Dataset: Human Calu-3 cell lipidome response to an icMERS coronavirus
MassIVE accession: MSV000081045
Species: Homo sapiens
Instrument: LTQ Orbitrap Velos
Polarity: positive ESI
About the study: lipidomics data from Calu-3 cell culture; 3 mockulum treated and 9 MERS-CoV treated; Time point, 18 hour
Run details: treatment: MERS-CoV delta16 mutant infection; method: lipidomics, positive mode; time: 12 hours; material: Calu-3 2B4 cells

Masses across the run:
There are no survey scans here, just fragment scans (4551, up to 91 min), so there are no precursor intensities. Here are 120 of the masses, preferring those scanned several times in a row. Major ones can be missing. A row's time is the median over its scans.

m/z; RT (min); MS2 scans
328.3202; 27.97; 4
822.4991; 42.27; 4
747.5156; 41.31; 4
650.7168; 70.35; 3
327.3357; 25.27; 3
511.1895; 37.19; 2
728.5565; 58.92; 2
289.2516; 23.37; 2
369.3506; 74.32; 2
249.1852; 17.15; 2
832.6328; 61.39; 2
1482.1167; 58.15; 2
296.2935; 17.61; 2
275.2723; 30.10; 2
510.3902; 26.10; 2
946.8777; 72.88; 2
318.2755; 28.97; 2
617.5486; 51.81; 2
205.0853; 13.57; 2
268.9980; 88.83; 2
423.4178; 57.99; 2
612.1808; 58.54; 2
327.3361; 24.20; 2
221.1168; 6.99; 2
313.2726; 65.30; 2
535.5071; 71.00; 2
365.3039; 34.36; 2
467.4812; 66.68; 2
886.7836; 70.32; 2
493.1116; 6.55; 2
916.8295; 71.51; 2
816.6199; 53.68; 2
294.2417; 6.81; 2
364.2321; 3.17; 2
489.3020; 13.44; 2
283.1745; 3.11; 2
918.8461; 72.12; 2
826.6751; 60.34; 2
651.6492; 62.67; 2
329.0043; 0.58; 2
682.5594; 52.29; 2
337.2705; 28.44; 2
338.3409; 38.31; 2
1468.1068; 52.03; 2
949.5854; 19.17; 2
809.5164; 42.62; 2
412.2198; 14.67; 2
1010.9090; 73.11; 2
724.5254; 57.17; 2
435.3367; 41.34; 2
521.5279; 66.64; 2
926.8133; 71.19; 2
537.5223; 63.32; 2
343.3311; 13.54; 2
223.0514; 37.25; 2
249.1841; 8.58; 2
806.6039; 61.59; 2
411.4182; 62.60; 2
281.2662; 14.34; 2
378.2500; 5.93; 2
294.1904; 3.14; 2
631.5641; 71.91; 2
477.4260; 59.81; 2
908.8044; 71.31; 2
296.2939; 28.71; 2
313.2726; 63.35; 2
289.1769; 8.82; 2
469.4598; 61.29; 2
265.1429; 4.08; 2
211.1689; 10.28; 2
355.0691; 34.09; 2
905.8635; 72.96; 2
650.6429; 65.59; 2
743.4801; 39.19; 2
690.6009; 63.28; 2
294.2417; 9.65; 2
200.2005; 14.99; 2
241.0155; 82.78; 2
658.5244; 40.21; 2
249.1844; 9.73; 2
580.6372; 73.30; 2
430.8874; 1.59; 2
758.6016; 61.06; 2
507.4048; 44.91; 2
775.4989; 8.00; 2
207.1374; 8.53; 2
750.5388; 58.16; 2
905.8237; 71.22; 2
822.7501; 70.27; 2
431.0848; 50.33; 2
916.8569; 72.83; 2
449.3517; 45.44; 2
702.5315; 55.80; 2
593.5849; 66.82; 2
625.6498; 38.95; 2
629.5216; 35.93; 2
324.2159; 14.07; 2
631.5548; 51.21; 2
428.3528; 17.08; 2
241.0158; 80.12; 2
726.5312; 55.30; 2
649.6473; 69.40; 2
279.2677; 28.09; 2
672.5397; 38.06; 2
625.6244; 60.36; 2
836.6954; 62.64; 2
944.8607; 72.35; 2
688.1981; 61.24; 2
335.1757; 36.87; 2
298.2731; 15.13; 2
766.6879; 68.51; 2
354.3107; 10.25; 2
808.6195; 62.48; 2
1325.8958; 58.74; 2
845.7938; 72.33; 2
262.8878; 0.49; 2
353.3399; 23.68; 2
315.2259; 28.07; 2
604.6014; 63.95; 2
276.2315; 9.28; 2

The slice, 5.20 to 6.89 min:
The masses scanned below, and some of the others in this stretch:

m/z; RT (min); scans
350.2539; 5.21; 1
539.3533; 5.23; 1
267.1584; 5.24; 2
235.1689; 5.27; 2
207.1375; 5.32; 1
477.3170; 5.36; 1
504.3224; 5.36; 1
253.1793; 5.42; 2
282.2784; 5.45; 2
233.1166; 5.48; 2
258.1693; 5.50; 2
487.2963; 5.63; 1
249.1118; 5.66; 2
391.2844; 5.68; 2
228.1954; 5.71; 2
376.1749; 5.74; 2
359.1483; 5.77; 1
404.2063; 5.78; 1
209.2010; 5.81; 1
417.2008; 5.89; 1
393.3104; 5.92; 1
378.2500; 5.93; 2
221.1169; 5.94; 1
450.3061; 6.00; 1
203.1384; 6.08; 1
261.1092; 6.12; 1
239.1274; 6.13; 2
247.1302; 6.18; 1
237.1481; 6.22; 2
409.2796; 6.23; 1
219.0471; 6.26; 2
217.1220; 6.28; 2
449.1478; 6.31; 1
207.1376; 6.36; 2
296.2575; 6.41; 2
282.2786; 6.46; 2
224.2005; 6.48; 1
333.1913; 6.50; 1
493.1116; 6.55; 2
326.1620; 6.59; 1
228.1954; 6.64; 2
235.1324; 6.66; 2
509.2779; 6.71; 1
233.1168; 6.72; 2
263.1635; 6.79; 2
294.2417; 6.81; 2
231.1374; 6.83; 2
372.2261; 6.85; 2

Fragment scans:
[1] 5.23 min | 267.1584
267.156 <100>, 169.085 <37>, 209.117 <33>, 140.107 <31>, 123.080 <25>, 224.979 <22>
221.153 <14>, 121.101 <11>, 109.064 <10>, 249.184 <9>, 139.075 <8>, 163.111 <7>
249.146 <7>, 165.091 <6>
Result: Neutral losses: CH2O2 to 221.153, C6H10O4 to 121.101. Low-mass fragments fit 163.111 C11H15O+, 139.075 C8H11O2+, 123.080 C8H11O+, 121.101 C9H13+, 109.064 C7H9O+.

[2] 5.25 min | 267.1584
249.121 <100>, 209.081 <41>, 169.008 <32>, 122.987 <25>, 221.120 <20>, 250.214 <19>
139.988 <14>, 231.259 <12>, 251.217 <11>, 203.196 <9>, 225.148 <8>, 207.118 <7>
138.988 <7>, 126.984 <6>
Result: Ion formula probably C15H23O4+. Much of the strong signal is not assigned to this ion.

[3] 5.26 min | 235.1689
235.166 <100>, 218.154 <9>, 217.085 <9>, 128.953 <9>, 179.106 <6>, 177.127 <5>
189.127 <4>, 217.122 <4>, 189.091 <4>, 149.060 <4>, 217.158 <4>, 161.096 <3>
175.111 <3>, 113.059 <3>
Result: Neutral losses: H2O to 217.158, C2H6O to 189.127, C4H8 to 179.106. Low-mass fragments fit 113.059 C6H9O2+.

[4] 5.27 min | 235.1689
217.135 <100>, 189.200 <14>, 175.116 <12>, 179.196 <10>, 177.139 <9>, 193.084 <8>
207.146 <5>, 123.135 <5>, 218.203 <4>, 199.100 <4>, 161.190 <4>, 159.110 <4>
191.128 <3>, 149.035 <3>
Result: Ion formula probably C15H23O2+. This scan alone may not settle the call. Much of the strong signal is not assigned to this ion.

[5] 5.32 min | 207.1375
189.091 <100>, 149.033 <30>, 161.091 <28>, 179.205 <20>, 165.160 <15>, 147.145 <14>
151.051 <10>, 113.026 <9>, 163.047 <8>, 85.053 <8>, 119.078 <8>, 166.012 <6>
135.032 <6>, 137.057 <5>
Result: The ion is C13H19O2+. This scan alone may not settle the call. Much of the strong signal is not assigned to this ion.

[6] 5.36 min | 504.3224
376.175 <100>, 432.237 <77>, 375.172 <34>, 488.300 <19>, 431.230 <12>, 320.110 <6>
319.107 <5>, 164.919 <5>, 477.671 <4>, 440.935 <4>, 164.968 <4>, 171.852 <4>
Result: Ion formula probably C29H47NO4P+. Another ion of the same compound would help confirm this. Much of the strong signal is not assigned to this ion.

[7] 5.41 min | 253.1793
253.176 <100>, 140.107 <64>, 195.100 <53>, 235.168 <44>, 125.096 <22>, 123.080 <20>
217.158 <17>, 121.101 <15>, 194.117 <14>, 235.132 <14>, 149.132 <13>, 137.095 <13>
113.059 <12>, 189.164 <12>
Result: Ion C15H25O3+, likely [M+H]+ of C15H24O3; structure open.
Fragment ions: 235.168: C15H23O2+ (H2O lost) | 217.158: C15H21O+ (2 H2O lost) | 195.100: C11H15O3+ (C4H10 lost) | 189.164: C14H21+ (CH2O2 + H2O lost) | 149.132: C11H17+ | 137.095: C9H13O+ | 125.096: C8H13O+ | 123.080: C8H11O+ | 121.101: C9H13+ | 113.059: C6H9O2+

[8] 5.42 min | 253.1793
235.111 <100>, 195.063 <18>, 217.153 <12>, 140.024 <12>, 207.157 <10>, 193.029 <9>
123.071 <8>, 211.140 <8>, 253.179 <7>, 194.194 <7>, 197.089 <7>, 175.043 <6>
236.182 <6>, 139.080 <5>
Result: The ion is C15H25O3+. This scan alone may not settle the call. Much of the strong signal is not assigned to this ion.

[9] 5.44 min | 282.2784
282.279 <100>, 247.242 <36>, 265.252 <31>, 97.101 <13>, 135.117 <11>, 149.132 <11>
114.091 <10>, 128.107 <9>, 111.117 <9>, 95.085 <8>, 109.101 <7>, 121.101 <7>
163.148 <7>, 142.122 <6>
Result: [M+H]+ of FA 18:1 amide, C18H35NO; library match, given at the level the spectrum supports.
Fragment ions: 282.279: C18H36NO+ precursor | 265.252: C18H33O+ (NH3 lost) | 247.242: C18H31+ (H2O + NH3 lost) | 149.132: C11H17+ | 142.122: C8H16NO+ | 135.117: C10H15+ | 128.107: C7H14NO+ | 121.101: C9H13+ | 114.091: C6H12NO+ | 111.117: C8H15+ | 109.101: C8H13+ | 97.101: C7H13+ | 95.085: C7H11+

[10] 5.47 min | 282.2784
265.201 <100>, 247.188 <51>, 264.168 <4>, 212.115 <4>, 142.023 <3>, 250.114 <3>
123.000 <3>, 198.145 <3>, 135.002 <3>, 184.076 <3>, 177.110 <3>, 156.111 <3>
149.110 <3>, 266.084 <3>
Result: Ion formula probably C18H36NO+. This scan alone may not settle the call. Much of the strong signal is not assigned to this ion.

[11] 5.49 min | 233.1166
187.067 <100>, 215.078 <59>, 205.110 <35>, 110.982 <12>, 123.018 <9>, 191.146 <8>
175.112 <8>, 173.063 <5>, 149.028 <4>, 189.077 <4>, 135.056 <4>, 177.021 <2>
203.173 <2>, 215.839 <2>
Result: The ion is C14H17O3+. This scan alone may not settle the call. Much of the strong signal is not assigned to this ion.

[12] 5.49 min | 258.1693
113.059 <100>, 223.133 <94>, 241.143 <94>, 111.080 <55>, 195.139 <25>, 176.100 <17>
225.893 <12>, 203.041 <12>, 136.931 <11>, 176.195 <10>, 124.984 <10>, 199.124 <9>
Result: Ion C13H24NO4+, likely [M+NH4]+ of C13H20O4; structure open.
Fragment ions: 241.143: C13H21O4+ (NH3 lost) | 223.133: C13H19O3+ (H2O + NH3 lost) | 113.059: C6H9O2+ | 111.080: C7H11O+

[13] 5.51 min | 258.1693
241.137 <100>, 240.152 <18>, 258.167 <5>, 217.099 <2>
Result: The ion is C13H24NO4+. This scan alone may not settle the call. Much of the strong signal is not assigned to this ion.

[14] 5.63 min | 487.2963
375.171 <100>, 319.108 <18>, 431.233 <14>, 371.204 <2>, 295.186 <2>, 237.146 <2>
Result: [M+H]+ of C29H43O4P; best candidate, uncertain: CC(C)(C)c1cc2c(c(C(C)(C)C)c1)OP(=O)(O)Oc1c(cc(C(C)(C)C)cc1C(C)(C)C)C2. Class: Organic phosphoric acids and derivatives.
Fragment ions: 431.233: C25H36O4P+ (C4H8 lost) | 375.171: C21H28O4P+ | 319.108: C17H20O4P+
Possible structures for C29H43O4P [M+H]+ (probability): CC(C)(C)c1cc2c(c(C(C)(C)C)c1)OP(=O)(O)Oc1c(cc(C(C)(C)C)cc1C(C)(C)C)C2, p=0.52 | other, p=0.48

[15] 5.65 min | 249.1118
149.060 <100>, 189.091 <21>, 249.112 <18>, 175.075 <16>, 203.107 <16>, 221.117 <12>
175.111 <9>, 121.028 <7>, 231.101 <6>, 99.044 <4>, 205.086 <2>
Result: The ion is C14H17O4+.
Fragment ions: 249.112: C14H17O4+ precursor | 231.101: C14H15O3+ (H2O lost) | 221.117: C13H17O3+ (CO lost) | 203.107: C13H15O2+ (CH2O2 lost) | 189.091: C12H13O2+ (C2H4O2 lost) | 175.111: C12H15O+ (C2H2O3 lost) | 175.075: C11H11O2+ (C3H6O2 lost) | 149.060: C9H9O2+ | 121.028: C7H5O2+

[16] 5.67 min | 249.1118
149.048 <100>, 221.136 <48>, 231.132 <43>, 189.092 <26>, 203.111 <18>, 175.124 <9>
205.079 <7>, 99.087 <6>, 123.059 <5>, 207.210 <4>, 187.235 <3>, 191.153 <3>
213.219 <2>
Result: The ion is C14H17O4+. This scan alone may not settle the call. Much of the strong signal is not assigned to this ion.

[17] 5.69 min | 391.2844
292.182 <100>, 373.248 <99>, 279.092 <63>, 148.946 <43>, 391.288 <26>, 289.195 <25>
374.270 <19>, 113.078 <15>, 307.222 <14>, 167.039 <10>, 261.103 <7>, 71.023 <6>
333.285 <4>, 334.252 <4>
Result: Ion formula probably C24H39O4+. This scan alone may not settle the call. Much of the strong signal is not assigned to this ion.

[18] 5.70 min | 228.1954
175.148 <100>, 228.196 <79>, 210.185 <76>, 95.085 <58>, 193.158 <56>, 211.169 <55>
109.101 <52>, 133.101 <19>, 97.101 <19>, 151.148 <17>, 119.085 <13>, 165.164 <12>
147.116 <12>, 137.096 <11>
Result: The ion is C13H26NO2+.
Fragment ions: 228.196: C13H26NO2+ precursor | 211.169: C13H23O2+ (NH3 lost) | 210.185: C13H24NO+ (H2O lost) | 193.158: C13H21O+ (H2O + NH3 lost) | 175.148: C13H19+ (2 H2O + NH3 lost) | 165.164: C12H21+ (CH5NO2 lost) | 151.148: C11H19+ (C2H7NO2 lost) | 147.116: C11H15+ | 133.101: C10H13+ | 119.085: C9H11+ | 109.101: C8H13+ | 97.101: C7H13+ | 95.085: C7H11+

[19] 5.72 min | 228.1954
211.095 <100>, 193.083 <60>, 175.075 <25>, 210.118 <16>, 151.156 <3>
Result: Ion formula probably C13H26NO2+. This scan alone may not settle the call. Much of the strong signal is not assigned to this ion.

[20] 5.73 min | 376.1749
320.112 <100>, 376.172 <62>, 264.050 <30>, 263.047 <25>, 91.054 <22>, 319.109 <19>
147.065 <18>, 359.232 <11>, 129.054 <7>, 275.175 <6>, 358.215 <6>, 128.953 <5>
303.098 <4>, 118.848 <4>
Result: Ion formula probably C20H26NO6+. This scan alone may not settle the call.
Fragment ions: 376.172: C20H26NO6+ precursor | 320.112: C16H18NO6+ (C4H8 lost) | 264.050: C12H10NO6+ | 147.065: C6H11O4+ | 129.054: C6H9O3+ | 91.054: C7H7+

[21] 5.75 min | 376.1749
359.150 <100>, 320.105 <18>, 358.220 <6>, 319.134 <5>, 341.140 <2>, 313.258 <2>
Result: Ion formula probably C20H26NO6+. This scan alone may not settle the call.
Fragment ions: 359.150: C20H23O6+ (NH3 lost)

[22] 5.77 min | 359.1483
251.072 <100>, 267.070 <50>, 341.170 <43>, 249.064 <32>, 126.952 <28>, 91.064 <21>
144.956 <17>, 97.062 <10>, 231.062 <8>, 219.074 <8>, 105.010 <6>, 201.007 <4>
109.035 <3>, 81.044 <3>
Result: Ion formula probably C20H23O6+. This scan alone may not settle the call. Much of the strong signal is not assigned to this ion.

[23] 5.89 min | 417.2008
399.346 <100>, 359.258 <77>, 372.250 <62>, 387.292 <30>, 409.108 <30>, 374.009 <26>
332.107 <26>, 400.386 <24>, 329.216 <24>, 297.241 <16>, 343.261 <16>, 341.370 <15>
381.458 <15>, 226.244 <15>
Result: Ion formula probably C22H29N2O6+. Another ion of the same compound would help confirm this. Much of the strong signal is not assigned to this ion.

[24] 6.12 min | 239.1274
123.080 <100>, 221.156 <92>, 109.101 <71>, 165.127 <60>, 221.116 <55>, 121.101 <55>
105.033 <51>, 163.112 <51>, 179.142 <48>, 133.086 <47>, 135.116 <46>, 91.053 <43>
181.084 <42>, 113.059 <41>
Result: Ion C13H19O4+, likely [M+H]+ of C13H18O4; structure open.
Fragment ions: 221.116: C13H17O3+ (H2O lost) | 165.127: C11H17O+ (C2H2O3 lost) | 163.112: C11H15O+ (C2H4O3 lost) | 135.116: C10H15+ | 133.086: C6H13O3+ | 123.080: C8H11O+ | 121.101: C9H13+ | 113.059: C6H9O2+ | 109.101: C8H13+ | 105.033: C7H5O+ | 91.053: C7H7+

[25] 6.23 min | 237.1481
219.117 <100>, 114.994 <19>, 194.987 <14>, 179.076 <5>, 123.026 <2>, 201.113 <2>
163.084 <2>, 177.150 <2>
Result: The ion is C14H21O3+. This scan alone may not settle the call. Much of the strong signal is not assigned to this ion.

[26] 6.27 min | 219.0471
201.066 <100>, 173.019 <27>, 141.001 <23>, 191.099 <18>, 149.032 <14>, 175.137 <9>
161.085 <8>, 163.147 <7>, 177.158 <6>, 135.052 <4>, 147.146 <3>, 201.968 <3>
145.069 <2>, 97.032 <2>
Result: The ion is C12H11O2S+. This scan alone may not settle the call. Much of the strong signal is not assigned to this ion.

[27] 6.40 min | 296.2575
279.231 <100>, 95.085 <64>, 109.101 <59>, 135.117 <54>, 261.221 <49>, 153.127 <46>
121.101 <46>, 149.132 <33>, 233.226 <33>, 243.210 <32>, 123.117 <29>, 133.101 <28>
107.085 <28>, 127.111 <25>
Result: The ion is C18H34NO2+.
Fragment ions: 279.231: C18H31O2+ (NH3 lost) | 261.221: C18H29O+ (H2O + NH3 lost) | 243.210: C18H27+ (2 H2O + NH3 lost) | 233.226: C17H29+ (CH5NO2 lost) | 153.127: C10H17O+ | 149.132: C11H17+ | 135.117: C10H15+ | 133.101: C10H13+ | 127.111: C8H15O+ | 123.117: C9H15+ | 121.101: C9H13+ | 109.101: C8H13+ | 107.085: C8H11+ | 95.085: C7H11+

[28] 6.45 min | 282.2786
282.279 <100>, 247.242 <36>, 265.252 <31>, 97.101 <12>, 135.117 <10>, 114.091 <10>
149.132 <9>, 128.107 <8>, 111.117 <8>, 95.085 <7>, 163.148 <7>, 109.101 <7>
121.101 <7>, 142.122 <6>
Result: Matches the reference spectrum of FA 18:1 amide: C18H35NO, ion [M+H]+.
Fragment ions: 282.279: C18H36NO+ precursor | 265.252: C18H33O+ (NH3 lost) | 247.242: C18H31+ (H2O + NH3 lost) | 149.132: C11H17+ | 142.122: C8H16NO+ | 135.117: C10H15+ | 128.107: C7H14NO+ | 121.101: C9H13+ | 114.091: C6H12NO+ | 111.117: C8H15+ | 109.101: C8H13+ | 97.101: C7H13+ | 95.085: C7H11+

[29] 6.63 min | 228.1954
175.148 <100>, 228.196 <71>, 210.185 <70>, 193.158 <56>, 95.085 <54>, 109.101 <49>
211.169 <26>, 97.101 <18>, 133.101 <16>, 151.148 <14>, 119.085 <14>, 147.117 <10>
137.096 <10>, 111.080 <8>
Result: The ion is C13H26NO2+. Class: Fatty Acyls.
Fragment ions: 228.196: C13H26NO2+ precursor | 211.169: C13H23O2+ (NH3 lost) | 210.185: C13H24NO+ (H2O lost) | 193.158: C13H21O+ (H2O + NH3 lost) | 175.148: C13H19+ (2 H2O + NH3 lost) | 151.148: C11H19+ (C2H7NO2 lost) | 147.117: C11H15+ | 133.101: C10H13+ | 119.085: C9H11+ | 111.080: C7H11O+ | 109.101: C8H13+ | 97.101: C7H13+ | 95.085: C7H11+

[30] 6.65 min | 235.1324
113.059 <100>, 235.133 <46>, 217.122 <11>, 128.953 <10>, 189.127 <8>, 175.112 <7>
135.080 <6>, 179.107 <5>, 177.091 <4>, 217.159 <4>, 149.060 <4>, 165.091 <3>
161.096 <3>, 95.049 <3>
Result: The ion is C14H19O3+.
Fragment ions: 235.133: C14H19O3+ precursor | 217.122: C14H17O2+ (H2O lost) | 189.127: C13H17O+ (CH2O2 lost) | 179.107: C11H15O2+ (C3H4O lost) | 177.091: C11H13O2+ (C3H6O lost) | 175.112: C12H15O+ (C2H4O2 lost) | 135.080: C9H11O+ | 113.059: C6H9O2+

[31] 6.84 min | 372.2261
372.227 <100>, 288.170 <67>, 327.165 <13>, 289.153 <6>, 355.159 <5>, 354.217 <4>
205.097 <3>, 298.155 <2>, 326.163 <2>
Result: Ion C21H30N3O3+, likely [M+H]+ of C21H29N3O3; structure open.
Fragment ions: 372.227: C21H30N3O3+ precursor | 354.217: C21H28N3O2+ (H2O lost) | 289.153: C16H21N2O3+ (C5H9N lost) | 288.170: C16H22N3O2+ (C5H8O lost) | 205.097: C11H13N2O2+
Possible structures for C21H29N3O3 [M+H]+ (probability): CC(C)CC(=O)N1CCC(CC(=O)O)C(Cc2nc3ccccc3n2C)C1, p=0.07 | Cc1ccc2nc(CC3CN(C(=O)CC(C)C)CCC3CC(=O)O)[nH]c2c1, p=0.04 | other, p=0.89

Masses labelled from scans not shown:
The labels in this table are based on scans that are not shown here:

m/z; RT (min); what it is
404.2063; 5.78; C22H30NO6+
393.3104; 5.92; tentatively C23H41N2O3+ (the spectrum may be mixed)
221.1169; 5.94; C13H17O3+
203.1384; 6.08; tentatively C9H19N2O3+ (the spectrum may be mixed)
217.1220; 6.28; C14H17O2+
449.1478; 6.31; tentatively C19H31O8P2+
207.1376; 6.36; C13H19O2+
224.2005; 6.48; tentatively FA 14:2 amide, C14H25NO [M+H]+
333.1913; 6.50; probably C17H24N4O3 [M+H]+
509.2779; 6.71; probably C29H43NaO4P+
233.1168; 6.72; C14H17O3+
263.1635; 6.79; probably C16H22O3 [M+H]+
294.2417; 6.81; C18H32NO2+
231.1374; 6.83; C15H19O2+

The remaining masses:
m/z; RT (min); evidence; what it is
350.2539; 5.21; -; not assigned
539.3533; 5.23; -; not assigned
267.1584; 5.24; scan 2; tentatively C15H23O4+ (the spectrum may be mixed)
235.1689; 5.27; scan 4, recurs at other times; tentatively C15H23O2+ (the spectrum may be mixed) (perhaps background, or a peak's tail)
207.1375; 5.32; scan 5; probably C13H19O2+ (the spectrum may be mixed)
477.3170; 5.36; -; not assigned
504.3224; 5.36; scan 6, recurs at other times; tentatively C29H47NO4P+ (the spectrum may be mixed) (perhaps background, or a peak's tail)
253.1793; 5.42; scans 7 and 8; probably C15H24O3 [M+H]+
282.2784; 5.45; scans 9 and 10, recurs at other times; putatively FA 18:1 amide, C18H35NO [M+H]+, usually a lab contaminant (perhaps background, or a peak's tail)
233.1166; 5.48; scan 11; probably C14H17O3+ (the spectrum may be mixed)
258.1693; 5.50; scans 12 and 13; probably C13H20O4 [M+NH4]+
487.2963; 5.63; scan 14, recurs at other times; tentatively CC(C)(C)c1cc2c(c(C(C)(C)C)c1)OP(=O)(O)Oc1c(cc(C(C)(C)C)cc1C(C)(C)C)C2, C29H43O4P [M+H]+, usually a lab contaminant (perhaps background, or a peak's tail)
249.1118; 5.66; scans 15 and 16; C14H17O4+
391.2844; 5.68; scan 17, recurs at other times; tentatively C24H39O4+ (the spectrum may be mixed) (perhaps background, or a peak's tail)
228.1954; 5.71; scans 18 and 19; C13H26NO2+
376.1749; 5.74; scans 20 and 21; tentatively C20H26NO6+
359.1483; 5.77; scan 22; tentatively C20H23O6+ (the spectrum may be mixed)
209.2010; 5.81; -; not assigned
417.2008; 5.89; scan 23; tentatively C22H29N2O6+ (the spectrum may be mixed)
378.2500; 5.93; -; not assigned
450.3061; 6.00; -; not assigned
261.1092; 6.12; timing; probably [M+Na]+ of the molecule that gives 239.1274 (C13H18O4)
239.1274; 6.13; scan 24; probably C13H18O4 [M+H]+
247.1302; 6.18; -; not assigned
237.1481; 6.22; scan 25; probably C14H21O3+ (the spectrum may be mixed)
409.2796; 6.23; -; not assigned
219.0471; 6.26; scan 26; probably C12H11O2S+ (the spectrum may be mixed)
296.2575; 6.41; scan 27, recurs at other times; C18H34NO2+ (perhaps background, or a peak's tail)
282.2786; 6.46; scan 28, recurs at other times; putatively FA 18:1 amide, C18H35NO [M+H]+, usually a lab contaminant (perhaps background, or a peak's tail)
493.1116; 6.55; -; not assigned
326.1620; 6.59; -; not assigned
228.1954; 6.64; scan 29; C13H26NO2+
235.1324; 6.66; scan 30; C14H19O3+
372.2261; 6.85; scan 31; probably C21H29N3O3 [M+H]+

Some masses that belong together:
- At 6.13 min, 2 masses probably come from one molecule, C13H18O4: 239.1274 [M+H]+ and 261.1092 [M+Na]+.